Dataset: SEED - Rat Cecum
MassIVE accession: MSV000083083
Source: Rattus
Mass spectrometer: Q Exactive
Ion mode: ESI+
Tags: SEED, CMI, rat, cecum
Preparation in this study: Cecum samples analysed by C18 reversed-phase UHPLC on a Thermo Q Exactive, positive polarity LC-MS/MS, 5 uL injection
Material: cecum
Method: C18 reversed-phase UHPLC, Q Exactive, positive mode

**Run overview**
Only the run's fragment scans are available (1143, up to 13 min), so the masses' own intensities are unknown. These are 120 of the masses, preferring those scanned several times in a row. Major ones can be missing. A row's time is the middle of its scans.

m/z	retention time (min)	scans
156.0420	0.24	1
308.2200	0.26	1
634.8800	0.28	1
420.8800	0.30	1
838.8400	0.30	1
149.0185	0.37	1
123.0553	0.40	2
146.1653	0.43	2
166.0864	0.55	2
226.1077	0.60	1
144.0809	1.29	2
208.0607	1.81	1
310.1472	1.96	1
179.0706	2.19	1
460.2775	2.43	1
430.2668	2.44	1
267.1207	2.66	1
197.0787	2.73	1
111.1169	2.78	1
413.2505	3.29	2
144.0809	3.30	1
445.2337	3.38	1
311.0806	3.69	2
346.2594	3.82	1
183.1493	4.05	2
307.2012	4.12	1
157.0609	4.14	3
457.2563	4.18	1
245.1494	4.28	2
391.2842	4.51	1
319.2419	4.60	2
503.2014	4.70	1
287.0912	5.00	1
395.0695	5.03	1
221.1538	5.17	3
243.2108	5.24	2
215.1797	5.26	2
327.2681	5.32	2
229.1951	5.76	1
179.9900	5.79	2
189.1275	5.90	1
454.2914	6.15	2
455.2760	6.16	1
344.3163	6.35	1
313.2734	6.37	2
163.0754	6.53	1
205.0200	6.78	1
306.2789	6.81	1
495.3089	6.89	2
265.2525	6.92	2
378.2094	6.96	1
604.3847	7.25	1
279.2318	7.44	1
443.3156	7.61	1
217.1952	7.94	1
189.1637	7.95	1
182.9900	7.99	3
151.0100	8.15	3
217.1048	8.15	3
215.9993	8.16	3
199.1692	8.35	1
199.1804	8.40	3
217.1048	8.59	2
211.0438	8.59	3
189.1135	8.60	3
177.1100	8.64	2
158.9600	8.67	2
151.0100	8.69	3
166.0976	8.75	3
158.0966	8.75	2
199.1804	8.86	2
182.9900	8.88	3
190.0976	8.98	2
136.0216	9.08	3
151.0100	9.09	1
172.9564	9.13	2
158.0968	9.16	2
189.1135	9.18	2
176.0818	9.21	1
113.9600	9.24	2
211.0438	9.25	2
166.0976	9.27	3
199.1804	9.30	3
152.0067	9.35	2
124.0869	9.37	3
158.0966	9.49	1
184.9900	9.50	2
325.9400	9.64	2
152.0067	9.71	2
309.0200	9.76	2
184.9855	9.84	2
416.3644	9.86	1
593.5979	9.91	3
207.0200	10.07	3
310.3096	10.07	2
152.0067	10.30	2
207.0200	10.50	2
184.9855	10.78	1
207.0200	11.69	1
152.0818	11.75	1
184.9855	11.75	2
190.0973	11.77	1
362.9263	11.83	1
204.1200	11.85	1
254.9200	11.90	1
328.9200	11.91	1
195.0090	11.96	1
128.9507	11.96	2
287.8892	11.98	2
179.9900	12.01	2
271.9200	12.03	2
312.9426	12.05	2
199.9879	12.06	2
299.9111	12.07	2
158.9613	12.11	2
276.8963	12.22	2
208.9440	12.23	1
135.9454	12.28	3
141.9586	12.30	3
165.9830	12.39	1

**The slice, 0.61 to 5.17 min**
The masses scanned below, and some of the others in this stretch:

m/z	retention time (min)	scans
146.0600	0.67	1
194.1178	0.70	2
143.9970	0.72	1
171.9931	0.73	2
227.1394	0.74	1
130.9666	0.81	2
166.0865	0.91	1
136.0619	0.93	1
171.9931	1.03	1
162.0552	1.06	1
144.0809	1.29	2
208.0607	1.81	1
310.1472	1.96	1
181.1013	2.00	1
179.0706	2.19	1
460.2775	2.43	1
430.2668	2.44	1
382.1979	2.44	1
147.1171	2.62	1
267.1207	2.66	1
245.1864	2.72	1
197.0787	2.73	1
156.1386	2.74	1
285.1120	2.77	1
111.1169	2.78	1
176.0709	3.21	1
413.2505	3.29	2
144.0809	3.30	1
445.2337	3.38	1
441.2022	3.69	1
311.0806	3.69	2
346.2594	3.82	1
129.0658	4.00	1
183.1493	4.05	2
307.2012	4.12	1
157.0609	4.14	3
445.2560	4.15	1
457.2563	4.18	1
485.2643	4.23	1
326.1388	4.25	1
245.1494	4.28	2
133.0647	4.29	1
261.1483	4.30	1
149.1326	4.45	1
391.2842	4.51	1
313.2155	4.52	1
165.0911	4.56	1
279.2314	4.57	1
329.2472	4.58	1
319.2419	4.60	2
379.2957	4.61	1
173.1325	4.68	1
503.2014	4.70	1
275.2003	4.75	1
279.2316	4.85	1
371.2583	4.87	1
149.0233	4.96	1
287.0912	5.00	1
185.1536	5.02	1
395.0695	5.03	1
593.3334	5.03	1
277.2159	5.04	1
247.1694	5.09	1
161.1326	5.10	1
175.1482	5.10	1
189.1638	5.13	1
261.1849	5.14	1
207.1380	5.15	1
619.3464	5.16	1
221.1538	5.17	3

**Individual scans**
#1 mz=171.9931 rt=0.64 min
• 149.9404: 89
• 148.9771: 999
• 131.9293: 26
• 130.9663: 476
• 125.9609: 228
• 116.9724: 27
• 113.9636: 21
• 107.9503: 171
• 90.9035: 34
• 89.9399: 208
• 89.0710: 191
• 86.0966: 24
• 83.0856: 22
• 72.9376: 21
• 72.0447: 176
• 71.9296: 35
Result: Likely inorganic or metal-containing ion. Estimated probability 0.80.

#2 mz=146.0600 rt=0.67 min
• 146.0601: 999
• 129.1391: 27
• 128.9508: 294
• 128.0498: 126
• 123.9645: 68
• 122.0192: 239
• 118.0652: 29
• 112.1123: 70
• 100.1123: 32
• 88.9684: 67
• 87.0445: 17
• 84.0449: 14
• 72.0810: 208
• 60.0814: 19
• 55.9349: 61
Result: Tentative composition C9H8NO+. A better scan would help confirm this.

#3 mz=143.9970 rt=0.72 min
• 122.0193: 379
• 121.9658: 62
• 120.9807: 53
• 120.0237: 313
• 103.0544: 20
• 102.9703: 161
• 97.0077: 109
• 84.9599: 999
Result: Likely inorganic or metal-containing ion. A better scan would help confirm this. Estimated probability 0.78.

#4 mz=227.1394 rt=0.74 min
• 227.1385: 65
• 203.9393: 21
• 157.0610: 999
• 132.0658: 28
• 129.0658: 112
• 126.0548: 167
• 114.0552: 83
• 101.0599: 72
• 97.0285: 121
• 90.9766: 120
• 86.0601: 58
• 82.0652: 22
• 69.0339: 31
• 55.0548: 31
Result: Tentatively pentobarbital, CCCC(C)C1(CC)C(=O)NC(=O)NC1=O (C11H18N2O3, [M+H]+). Estimated probability 0.61.
Structure candidates for C11H18N2O3 [M+H]+, most likely first:
- pentobarbital, CCCC(C)C1(CC)C(=O)NC(=O)NC1=O 0.61
- Amobarbital, CCC1(CCC(C)C)C(=O)N=C(O)NC1=O 0.14
- 5-ethyl-5-pentan-3-yl-1,3-diazinane-2,4,6-trione, CCC(CC)C1(CC)C(=O)NC(=O)NC1=O 0.08
- none of these 0.17
Peak formulas, by exact mass:
- 86.0601 C4H8NO+
- 97.0285 C5H5O2+
- 101.0599 C5H9O2+
- 114.0552 C5H8NO2+
- 126.0548 C6H8NO2+
- 129.0658 C5H9N2O2+ loss of C6H10O
- 157.0610 C6H9N2O3+ loss of C5H10
- 227.1385 C11H19N2O3+ precursor

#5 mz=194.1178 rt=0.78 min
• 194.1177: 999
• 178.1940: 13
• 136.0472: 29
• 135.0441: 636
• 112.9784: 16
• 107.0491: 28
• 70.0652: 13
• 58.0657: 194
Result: Tentatively (4-carboxyphenyl)methyl-trimethylazanium, C[N+](C)(C)Cc1ccc(C(=O)O)cc1 (C11H16NO2, [M]+). Estimated probability 0.58.
Structure candidates for C11H16NO2 [M]+, most likely first:
- (4-carboxyphenyl)methyl-trimethylazanium, C[N+](C)(C)Cc1ccc(C(=O)O)cc1 0.58
- (3-carboxyphenyl)methyl-trimethylazanium, C[N+](C)(C)Cc1cccc(C(=O)O)c1 0.06
- none of these 0.36
Peak formulas, by exact mass:
- 58.0657 C3H8N+
- 107.0491 C7H7O+ loss of C4H9NO
- 135.0441 C8H7O2+ loss of C3H9N
- 194.1177 C11H16NO2+ precursor

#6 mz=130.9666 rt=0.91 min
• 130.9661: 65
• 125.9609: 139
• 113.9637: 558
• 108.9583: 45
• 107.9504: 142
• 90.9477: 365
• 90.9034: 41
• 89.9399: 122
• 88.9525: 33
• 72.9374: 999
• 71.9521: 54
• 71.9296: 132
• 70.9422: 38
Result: Likely inorganic or metal-containing ion. Estimated probability 0.80.

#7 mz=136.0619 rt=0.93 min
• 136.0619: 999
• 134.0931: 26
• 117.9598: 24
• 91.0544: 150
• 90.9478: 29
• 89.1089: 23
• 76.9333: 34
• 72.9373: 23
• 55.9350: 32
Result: Composition C5H6N5+; not identified further. A better scan would help confirm this.

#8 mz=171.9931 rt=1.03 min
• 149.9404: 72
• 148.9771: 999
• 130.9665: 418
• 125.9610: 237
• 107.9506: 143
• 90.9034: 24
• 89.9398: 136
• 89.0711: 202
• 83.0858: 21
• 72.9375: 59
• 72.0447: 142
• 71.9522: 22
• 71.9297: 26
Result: Likely inorganic or metal-containing ion. Estimated probability 0.80.

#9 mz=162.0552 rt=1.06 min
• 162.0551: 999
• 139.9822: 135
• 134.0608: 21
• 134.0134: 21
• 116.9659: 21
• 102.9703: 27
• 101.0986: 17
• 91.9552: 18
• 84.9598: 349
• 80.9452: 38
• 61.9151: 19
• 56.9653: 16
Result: Reads as magnesium adduct ion (MgC3H12N3OS+). Estimated probability 0.56.

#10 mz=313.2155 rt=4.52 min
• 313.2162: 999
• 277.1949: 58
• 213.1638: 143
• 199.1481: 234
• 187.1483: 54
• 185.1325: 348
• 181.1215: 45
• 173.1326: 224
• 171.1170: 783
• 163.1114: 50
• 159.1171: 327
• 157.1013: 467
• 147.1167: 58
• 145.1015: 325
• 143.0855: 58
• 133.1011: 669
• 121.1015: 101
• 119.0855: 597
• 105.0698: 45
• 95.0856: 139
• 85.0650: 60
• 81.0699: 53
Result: Tentative composition C21H29O2+. Estimated probability 0.81.
Peak formulas, by exact mass:
- 81.0699 C6H9+
- 85.0650 C5H9O+
- 95.0856 C7H11+
- 105.0698 C8H9+
- 119.0855 C9H11+
- 121.1015 C9H13+
- 133.1011 C10H13+
- 143.0855 C11H11+
- 145.1015 C11H13+
- 147.1167 C11H15+
- 157.1013 C12H13+
- 159.1171 C12H15+
- 163.1114 C11H15O+
- 171.1170 C13H15+
- 173.1326 C13H17+
- 181.1215 C11H17O2+
- 185.1325 C14H17+
- 187.1483 C14H19+
- 199.1481 C15H19+
- 213.1638 C16H21+
- 277.1949 C21H25+ loss of 2 H2O
- 313.2162 C21H29O2+ precursor

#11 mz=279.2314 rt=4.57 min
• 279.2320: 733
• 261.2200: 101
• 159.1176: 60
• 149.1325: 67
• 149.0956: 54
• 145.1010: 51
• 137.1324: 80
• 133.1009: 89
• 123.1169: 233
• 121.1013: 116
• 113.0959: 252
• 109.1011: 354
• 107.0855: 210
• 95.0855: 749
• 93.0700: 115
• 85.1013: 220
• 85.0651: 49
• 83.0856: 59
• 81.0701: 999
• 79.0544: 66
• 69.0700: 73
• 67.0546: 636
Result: Composition C18H31O2+; not identified further. Estimated probability 1.00. Likely class: Fatty Acyls.
Peak formulas, by exact mass:
- 67.0546 C5H7+
- 69.0700 C5H9+
- 79.0544 C6H7+
- 81.0701 C6H9+
- 83.0856 C6H11+
- 85.0651 C5H9O+
- 85.1013 C6H13+
- 93.0700 C7H9+
- 95.0855 C7H11+
- 107.0855 C8H11+
- 109.1011 C8H13+
- 113.0959 C7H13O+
- 121.1013 C9H13+
- 123.1169 C9H15+
- 133.1009 C10H13+
- 137.1324 C10H17+
- 145.1010 C11H13+
- 149.0956 C10H13O+
- 149.1325 C11H17+
- 279.2320 C18H31O2+ precursor

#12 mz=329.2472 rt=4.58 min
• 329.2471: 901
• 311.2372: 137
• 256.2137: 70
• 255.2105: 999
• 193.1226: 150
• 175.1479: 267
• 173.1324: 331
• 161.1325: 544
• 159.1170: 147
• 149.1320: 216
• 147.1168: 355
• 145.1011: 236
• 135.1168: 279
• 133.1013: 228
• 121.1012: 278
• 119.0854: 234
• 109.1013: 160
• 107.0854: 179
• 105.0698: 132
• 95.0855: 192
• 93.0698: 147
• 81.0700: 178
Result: Composition C22H33O2+; not identified further. Estimated probability 1.00. Likely class: Steroids and steroid derivatives.
Peak formulas, by exact mass:
- 81.0700 C6H9+
- 93.0698 C7H9+
- 95.0855 C7H11+
- 105.0698 C8H9+
- 107.0854 C8H11+
- 109.1013 C8H13+
- 119.0854 C9H11+
- 121.1012 C9H13+
- 133.1013 C10H13+
- 135.1168 C10H15+
- 145.1011 C11H13+
- 147.1168 C11H15+
- 149.1320 C11H17+
- 159.1170 C12H15+
- 161.1325 C12H17+
- 173.1324 C13H17+
- 175.1479 C13H19+
- 193.1226 C12H17O2+
- 255.2105 C19H27+ loss of C3H6O2
- 311.2372 C22H31O+ loss of H2O
- 329.2471 C22H33O2+ precursor

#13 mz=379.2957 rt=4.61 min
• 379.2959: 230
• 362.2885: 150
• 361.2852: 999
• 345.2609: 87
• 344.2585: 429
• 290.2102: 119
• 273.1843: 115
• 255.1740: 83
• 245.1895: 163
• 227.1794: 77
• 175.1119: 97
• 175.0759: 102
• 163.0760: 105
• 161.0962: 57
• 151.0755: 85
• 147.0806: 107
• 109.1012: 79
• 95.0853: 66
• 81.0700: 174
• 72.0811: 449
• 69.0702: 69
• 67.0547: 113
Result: Ion C22H39N2O3+, likely [M+H]+ of C22H38N2O3; structure open. Estimated probability 0.89.
Peak formulas, by exact mass:
- 67.0547 C5H7+
- 69.0702 C5H9+
- 72.0811 C4H10N+
- 81.0700 C6H9+
- 95.0853 C7H11+
- 109.1012 C8H13+
- 147.0806 C10H11O+
- 151.0755 C9H11O2+
- 161.0962 C11H13O+
- 163.0760 C10H11O2+
- 175.0759 C11H11O2+
- 175.1119 C12H15O+
- 245.1895 C17H25O+
- 344.2585 C22H34NO2+ loss of H2O + NH3
- 361.2852 C22H37N2O2+ loss of H2O
- 379.2959 C22H39N2O3+ precursor

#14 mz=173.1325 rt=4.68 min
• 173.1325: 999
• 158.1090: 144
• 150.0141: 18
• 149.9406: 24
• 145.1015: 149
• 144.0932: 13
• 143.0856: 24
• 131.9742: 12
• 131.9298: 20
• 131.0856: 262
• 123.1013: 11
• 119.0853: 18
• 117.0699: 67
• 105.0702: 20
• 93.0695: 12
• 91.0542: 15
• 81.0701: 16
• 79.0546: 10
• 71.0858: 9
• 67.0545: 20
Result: Composition C13H17+; not identified further. Estimated probability 1.00.
Peak formulas, by exact mass:
- 67.0545 C5H7+
- 81.0701 C6H9+ loss of C7H8
- 91.0542 C7H7+ loss of C6H10
- 93.0695 C7H9+ loss of C6H8
- 105.0702 C8H9+ loss of C5H8
- 117.0699 C9H9+ loss of C4H8
- 119.0853 C9H11+ loss of C4H6
- 131.0856 C10H11+ loss of C3H6
- 143.0856 C11H11+ loss of C2H6
- 145.1015 C11H13+ loss of C2H4
- 158.1090 C12H14+•
- 173.1325 C13H17+ precursor

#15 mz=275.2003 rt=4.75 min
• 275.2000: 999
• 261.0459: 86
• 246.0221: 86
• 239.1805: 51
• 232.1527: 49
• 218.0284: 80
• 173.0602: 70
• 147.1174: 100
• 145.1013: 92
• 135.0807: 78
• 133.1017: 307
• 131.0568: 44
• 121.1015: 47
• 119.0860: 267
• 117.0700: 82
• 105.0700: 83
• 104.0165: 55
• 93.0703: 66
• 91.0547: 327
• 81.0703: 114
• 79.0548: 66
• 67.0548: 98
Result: Composition C18H27O2+; not identified further. Estimated probability 1.00. Likely class: Fatty Acyls.
Peak formulas, by exact mass:
- 67.0548 C5H7+
- 79.0548 C6H7+
- 81.0703 C6H9+
- 91.0547 C7H7+
- 93.0703 C7H9+
- 105.0700 C8H9+
- 117.0700 C9H9+
- 119.0860 C9H11+
- 121.1015 C9H13+
- 133.1017 C10H13+
- 135.0807 C9H11O+
- 145.1013 C11H13+
- 147.1174 C11H15+
- 239.1805 C18H23+ loss of 2 H2O
- 275.2000 C18H27O2+ precursor

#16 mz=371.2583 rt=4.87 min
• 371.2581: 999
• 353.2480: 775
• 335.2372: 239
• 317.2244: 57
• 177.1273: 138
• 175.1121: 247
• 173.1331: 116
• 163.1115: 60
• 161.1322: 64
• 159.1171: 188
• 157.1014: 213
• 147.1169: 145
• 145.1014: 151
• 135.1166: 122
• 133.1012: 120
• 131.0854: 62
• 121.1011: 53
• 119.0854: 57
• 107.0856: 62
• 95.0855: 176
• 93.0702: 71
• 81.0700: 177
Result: Composition C24H35O3+; not identified further. Estimated probability 1.00. Likely class: Steroids and steroid derivatives.
Peak formulas, by exact mass:
- 81.0700 C6H9+
- 93.0702 C7H9+
- 95.0855 C7H11+
- 107.0856 C8H11+
- 119.0854 C9H11+
- 121.1011 C9H13+
- 131.0854 C10H11+
- 133.1012 C10H13+
- 135.1166 C10H15+
- 145.1014 C11H13+
- 147.1169 C11H15+
- 157.1014 C12H13+
- 159.1171 C12H15+
- 161.1322 C12H17+
- 163.1115 C11H15O+
- 173.1331 C13H17+
- 175.1121 C12H15O+
- 177.1273 C12H17O+
- 335.2372 C24H31O+ loss of 2 H2O
- 353.2480 C24H33O2+ loss of H2O
- 371.2581 C24H35O3+ precursor

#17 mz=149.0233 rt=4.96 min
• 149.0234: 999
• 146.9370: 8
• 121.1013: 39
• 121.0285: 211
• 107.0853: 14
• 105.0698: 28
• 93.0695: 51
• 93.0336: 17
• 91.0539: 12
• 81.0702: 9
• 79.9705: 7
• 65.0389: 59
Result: Composition C8H5O3+; not identified further. Estimated probability 1.00.
Peak formulas, by exact mass:
- 65.0389 C5H5+ loss of C3O3
- 93.0336 C6H5O+ loss of C2O2
- 121.0285 C7H5O2+ loss of CO
- 149.0234 C8H5O3+ precursor

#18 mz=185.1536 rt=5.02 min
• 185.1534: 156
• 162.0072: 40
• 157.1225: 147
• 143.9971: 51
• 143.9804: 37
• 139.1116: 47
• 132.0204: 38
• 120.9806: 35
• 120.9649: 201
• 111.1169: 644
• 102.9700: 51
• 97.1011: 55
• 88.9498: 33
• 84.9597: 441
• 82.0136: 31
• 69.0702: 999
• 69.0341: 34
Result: Composition C11H21O2+; not identified further. Estimated probability 1.00.
Peak formulas, by exact mass:
- 69.0702 C5H9+
- 97.1011 C7H13+ loss of C4H8O2
- 111.1169 C8H15+ loss of C3H6O2
- 139.1116 C9H15O+ loss of C2H6O
- 157.1225 C9H17O2+ loss of C2H4
- 185.1534 C11H21O2+ precursor

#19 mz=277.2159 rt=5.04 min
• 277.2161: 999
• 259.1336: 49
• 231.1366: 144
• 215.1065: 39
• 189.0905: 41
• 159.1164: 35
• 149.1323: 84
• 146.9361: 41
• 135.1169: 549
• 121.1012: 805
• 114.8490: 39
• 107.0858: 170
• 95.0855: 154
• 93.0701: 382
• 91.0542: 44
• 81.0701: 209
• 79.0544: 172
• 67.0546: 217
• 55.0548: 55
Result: Composition C18H29O2+; not identified further. Estimated probability 1.00. Likely class: Fatty Acyls.
Peak formulas, by exact mass:
- 55.0548 C4H7+
- 67.0546 C5H7+
- 79.0544 C6H7+
- 81.0701 C6H9+
- 91.0542 C7H7+
- 93.0701 C7H9+
- 95.0855 C7H11+
- 107.0858 C8H11+
- 121.1012 C9H13+
- 135.1169 C10H15+
- 149.1323 C11H17+
- 159.1164 C12H15+
- 277.2161 C18H29O2+ precursor

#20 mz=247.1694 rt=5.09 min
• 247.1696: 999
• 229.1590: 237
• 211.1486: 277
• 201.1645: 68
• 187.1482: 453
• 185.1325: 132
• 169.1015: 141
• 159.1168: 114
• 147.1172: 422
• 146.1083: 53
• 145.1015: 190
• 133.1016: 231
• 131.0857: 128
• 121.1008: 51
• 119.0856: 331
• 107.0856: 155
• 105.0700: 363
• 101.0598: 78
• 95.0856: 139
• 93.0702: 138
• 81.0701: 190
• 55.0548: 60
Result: Composition C16H23O2+; not identified further. Estimated probability 1.00.
Peak formulas, by exact mass:
- 55.0548 C4H7+
- 81.0701 C6H9+
- 93.0702 C7H9+
- 95.0856 C7H11+
- 101.0598 C5H9O2+
- 105.0700 C8H9+
- 107.0856 C8H11+
- 119.0856 C9H11+
- 121.1008 C9H13+
- 131.0857 C10H11+
- 133.1016 C10H13+
- 145.1015 C11H13+
- 146.1083 C11H14+•
- 147.1172 C11H15+
- 159.1168 C12H15+ loss of C4H8O2
- 169.1015 C13H13+
- 185.1325 C14H17+ loss of C2H6O2
- 187.1482 C14H19+ loss of C2H4O2
- 201.1645 C15H21+ loss of CH2O2
- 211.1486 C16H19+ loss of 2 H2O
- 229.1590 C16H21O+ loss of H2O
- 247.1696 C16H23O2+ precursor

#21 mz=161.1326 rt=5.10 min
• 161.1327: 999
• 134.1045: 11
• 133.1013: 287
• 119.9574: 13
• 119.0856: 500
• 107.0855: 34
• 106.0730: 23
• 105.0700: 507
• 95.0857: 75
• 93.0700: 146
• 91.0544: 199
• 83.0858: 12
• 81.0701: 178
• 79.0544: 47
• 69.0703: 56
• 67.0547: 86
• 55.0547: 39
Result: Composition C12H17+; not identified further. Estimated probability 0.99.
Peak formulas, by exact mass:
- 55.0547 C4H7+
- 67.0547 C5H7+ loss of C7H10
- 69.0703 C5H9+ loss of C7H8
- 79.0544 C6H7+ loss of C6H10
- 81.0701 C6H9+ loss of C6H8
- 91.0544 C7H7+ loss of C5H10
- 93.0700 C7H9+ loss of C5H8
- 95.0857 C7H11+ loss of C5H6
- 105.0700 C8H9+ loss of C4H8
- 107.0855 C8H11+ loss of C4H6
- 119.0856 C9H11+ loss of C3H6
- 133.1013 C10H13+ loss of C2H4
- 161.1327 C12H17+ precursor

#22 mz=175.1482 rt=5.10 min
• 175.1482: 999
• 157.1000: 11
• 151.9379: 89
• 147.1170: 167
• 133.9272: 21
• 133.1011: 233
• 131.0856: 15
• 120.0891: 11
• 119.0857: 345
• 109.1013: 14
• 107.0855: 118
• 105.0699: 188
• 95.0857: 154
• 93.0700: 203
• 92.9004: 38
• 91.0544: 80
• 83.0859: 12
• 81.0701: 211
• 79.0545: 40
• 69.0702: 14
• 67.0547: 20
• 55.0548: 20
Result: Composition C13H19+; not identified further. Estimated probability 1.00.
Peak formulas, by exact mass:
- 55.0548 C4H7+
- 67.0547 C5H7+
- 69.0702 C5H9+
- 79.0545 C6H7+ loss of C7H12
- 81.0701 C6H9+ loss of C7H10
- 91.0544 C7H7+ loss of C6H12
- 93.0700 C7H9+ loss of C6H10
- 95.0857 C7H11+ loss of C6H8
- 105.0699 C8H9+ loss of C5H10
- 107.0855 C8H11+ loss of C5H8
- 109.1013 C8H13+ loss of C5H6
- 119.0857 C9H11+ loss of C4H8
- 131.0856 C10H11+ loss of C3H8
- 133.1011 C10H13+ loss of C3H6
- 147.1170 C11H15+ loss of C2H4
- 175.1482 C13H19+ precursor

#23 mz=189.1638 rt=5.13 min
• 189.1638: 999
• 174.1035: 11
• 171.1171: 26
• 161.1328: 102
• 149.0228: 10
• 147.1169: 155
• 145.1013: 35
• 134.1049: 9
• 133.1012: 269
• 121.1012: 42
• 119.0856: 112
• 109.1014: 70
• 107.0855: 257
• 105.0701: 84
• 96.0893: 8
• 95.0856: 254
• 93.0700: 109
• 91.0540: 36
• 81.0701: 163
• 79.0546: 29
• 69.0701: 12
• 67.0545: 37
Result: Composition C14H21+; not identified further. Estimated probability 1.00.
Peak formulas, by exact mass:
- 67.0545 C5H7+
- 69.0701 C5H9+
- 79.0546 C6H7+
- 81.0701 C6H9+
- 91.0540 C7H7+ loss of C7H14
- 93.0700 C7H9+ loss of C7H12
- 95.0856 C7H11+ loss of C7H10
- 105.0701 C8H9+ loss of C6H12
- 107.0855 C8H11+ loss of C6H10
- 109.1014 C8H13+ loss of C6H8
- 119.0856 C9H11+ loss of C5H10
- 121.1012 C9H13+ loss of C5H8
- 133.1012 C10H13+ loss of C4H8
- 145.1013 C11H13+ loss of C3H8
- 147.1169 C11H15+ loss of C3H6
- 161.1328 C12H17+ loss of C2H4
- 189.1638 C14H21+ precursor

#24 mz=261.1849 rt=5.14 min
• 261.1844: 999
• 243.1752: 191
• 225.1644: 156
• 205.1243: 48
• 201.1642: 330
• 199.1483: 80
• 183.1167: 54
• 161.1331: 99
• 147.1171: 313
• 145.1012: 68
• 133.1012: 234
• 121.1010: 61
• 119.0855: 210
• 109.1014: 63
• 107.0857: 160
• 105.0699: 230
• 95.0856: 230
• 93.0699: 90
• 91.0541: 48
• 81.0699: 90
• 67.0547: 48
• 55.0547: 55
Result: Composition C17H25O2+; not identified further. Estimated probability 1.00.
Peak formulas, by exact mass:
- 55.0547 C4H7+
- 67.0547 C5H7+
- 81.0699 C6H9+
- 91.0541 C7H7+
- 93.0699 C7H9+
- 95.0856 C7H11+
- 105.0699 C8H9+
- 107.0857 C8H11+
- 109.1014 C8H13+
- 119.0855 C9H11+
- 121.1010 C9H13+
- 133.1012 C10H13+
- 145.1012 C11H13+
- 147.1171 C11H15+
- 161.1331 C12H17+
- 183.1167 C14H15+
- 199.1483 C15H19+ loss of C2H6O2
- 201.1642 C15H21+ loss of C2H4O2
- 225.1644 C17H21+ loss of 2 H2O
- 243.1752 C17H23O+ loss of H2O
- 261.1844 C17H25O2+ precursor

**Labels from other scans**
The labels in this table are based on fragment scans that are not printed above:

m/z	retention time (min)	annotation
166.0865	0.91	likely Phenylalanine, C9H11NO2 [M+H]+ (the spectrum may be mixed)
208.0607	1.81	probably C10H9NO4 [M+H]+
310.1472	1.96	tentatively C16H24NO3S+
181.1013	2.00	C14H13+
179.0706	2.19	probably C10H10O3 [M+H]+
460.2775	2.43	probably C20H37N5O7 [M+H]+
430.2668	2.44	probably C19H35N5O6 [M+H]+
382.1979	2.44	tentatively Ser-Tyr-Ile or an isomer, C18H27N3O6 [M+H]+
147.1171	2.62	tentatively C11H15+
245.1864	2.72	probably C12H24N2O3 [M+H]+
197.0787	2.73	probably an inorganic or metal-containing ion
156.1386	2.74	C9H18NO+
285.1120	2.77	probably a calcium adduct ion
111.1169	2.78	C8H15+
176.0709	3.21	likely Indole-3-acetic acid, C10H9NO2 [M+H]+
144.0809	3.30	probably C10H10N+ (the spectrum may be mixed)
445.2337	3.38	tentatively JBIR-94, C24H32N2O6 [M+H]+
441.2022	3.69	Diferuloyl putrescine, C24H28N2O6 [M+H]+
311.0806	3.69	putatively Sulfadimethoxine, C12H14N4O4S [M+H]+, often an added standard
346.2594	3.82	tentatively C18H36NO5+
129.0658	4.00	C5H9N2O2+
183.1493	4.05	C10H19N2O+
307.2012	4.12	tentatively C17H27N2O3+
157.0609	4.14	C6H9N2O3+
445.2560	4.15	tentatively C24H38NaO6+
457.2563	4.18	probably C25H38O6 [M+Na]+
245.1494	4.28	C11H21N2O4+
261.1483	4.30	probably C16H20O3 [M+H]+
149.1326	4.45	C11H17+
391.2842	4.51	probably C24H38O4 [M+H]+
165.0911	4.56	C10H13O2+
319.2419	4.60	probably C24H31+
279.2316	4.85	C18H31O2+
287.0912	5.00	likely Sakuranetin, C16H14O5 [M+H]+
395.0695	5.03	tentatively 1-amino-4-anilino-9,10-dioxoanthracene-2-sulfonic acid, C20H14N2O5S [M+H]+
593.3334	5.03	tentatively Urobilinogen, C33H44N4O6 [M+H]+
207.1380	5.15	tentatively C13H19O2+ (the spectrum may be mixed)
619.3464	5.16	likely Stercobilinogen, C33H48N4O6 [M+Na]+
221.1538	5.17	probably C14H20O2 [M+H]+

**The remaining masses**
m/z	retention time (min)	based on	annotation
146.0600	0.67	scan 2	tentatively C9H8NO+
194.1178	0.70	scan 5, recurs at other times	tentatively (4-carboxyphenyl)methyl-trimethylazanium, C11H16NO2 [M]+, usually a lab contaminant (perhaps background, or a peak's tail)
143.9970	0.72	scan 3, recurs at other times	probably an inorganic or metal-containing ion (perhaps background, or a peak's tail)
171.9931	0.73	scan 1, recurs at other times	probably an inorganic or metal-containing ion (perhaps background, or a peak's tail)
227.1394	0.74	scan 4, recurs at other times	tentatively pentobarbital, C11H18N2O3 [M+H]+ (perhaps background, or a peak's tail)
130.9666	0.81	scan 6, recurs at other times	probably an inorganic or metal-containing ion (perhaps background, or a peak's tail)
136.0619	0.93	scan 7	probably C5H6N5+
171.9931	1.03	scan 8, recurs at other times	probably an inorganic or metal-containing ion (perhaps background, or a peak's tail)
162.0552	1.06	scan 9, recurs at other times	probably a magnesium adduct ion (perhaps background, or a peak's tail)
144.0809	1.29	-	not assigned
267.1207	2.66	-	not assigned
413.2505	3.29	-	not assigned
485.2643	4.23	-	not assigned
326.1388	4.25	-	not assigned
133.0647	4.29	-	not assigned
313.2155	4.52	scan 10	tentatively C21H29O2+
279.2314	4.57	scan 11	C18H31O2+
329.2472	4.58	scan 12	C22H33O2+
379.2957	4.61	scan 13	probably C22H38N2O3 [M+H]+
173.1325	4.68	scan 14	C13H17+
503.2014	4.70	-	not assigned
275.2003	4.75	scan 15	C18H27O2+
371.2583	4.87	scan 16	C24H35O3+
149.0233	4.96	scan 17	C8H5O3+
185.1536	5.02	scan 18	C11H21O2+
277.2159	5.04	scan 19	C18H29O2+
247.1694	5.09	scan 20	C16H23O2+
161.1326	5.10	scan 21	C12H17+
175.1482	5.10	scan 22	C13H19+
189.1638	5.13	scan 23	C14H21+
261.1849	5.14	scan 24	C17H25O2+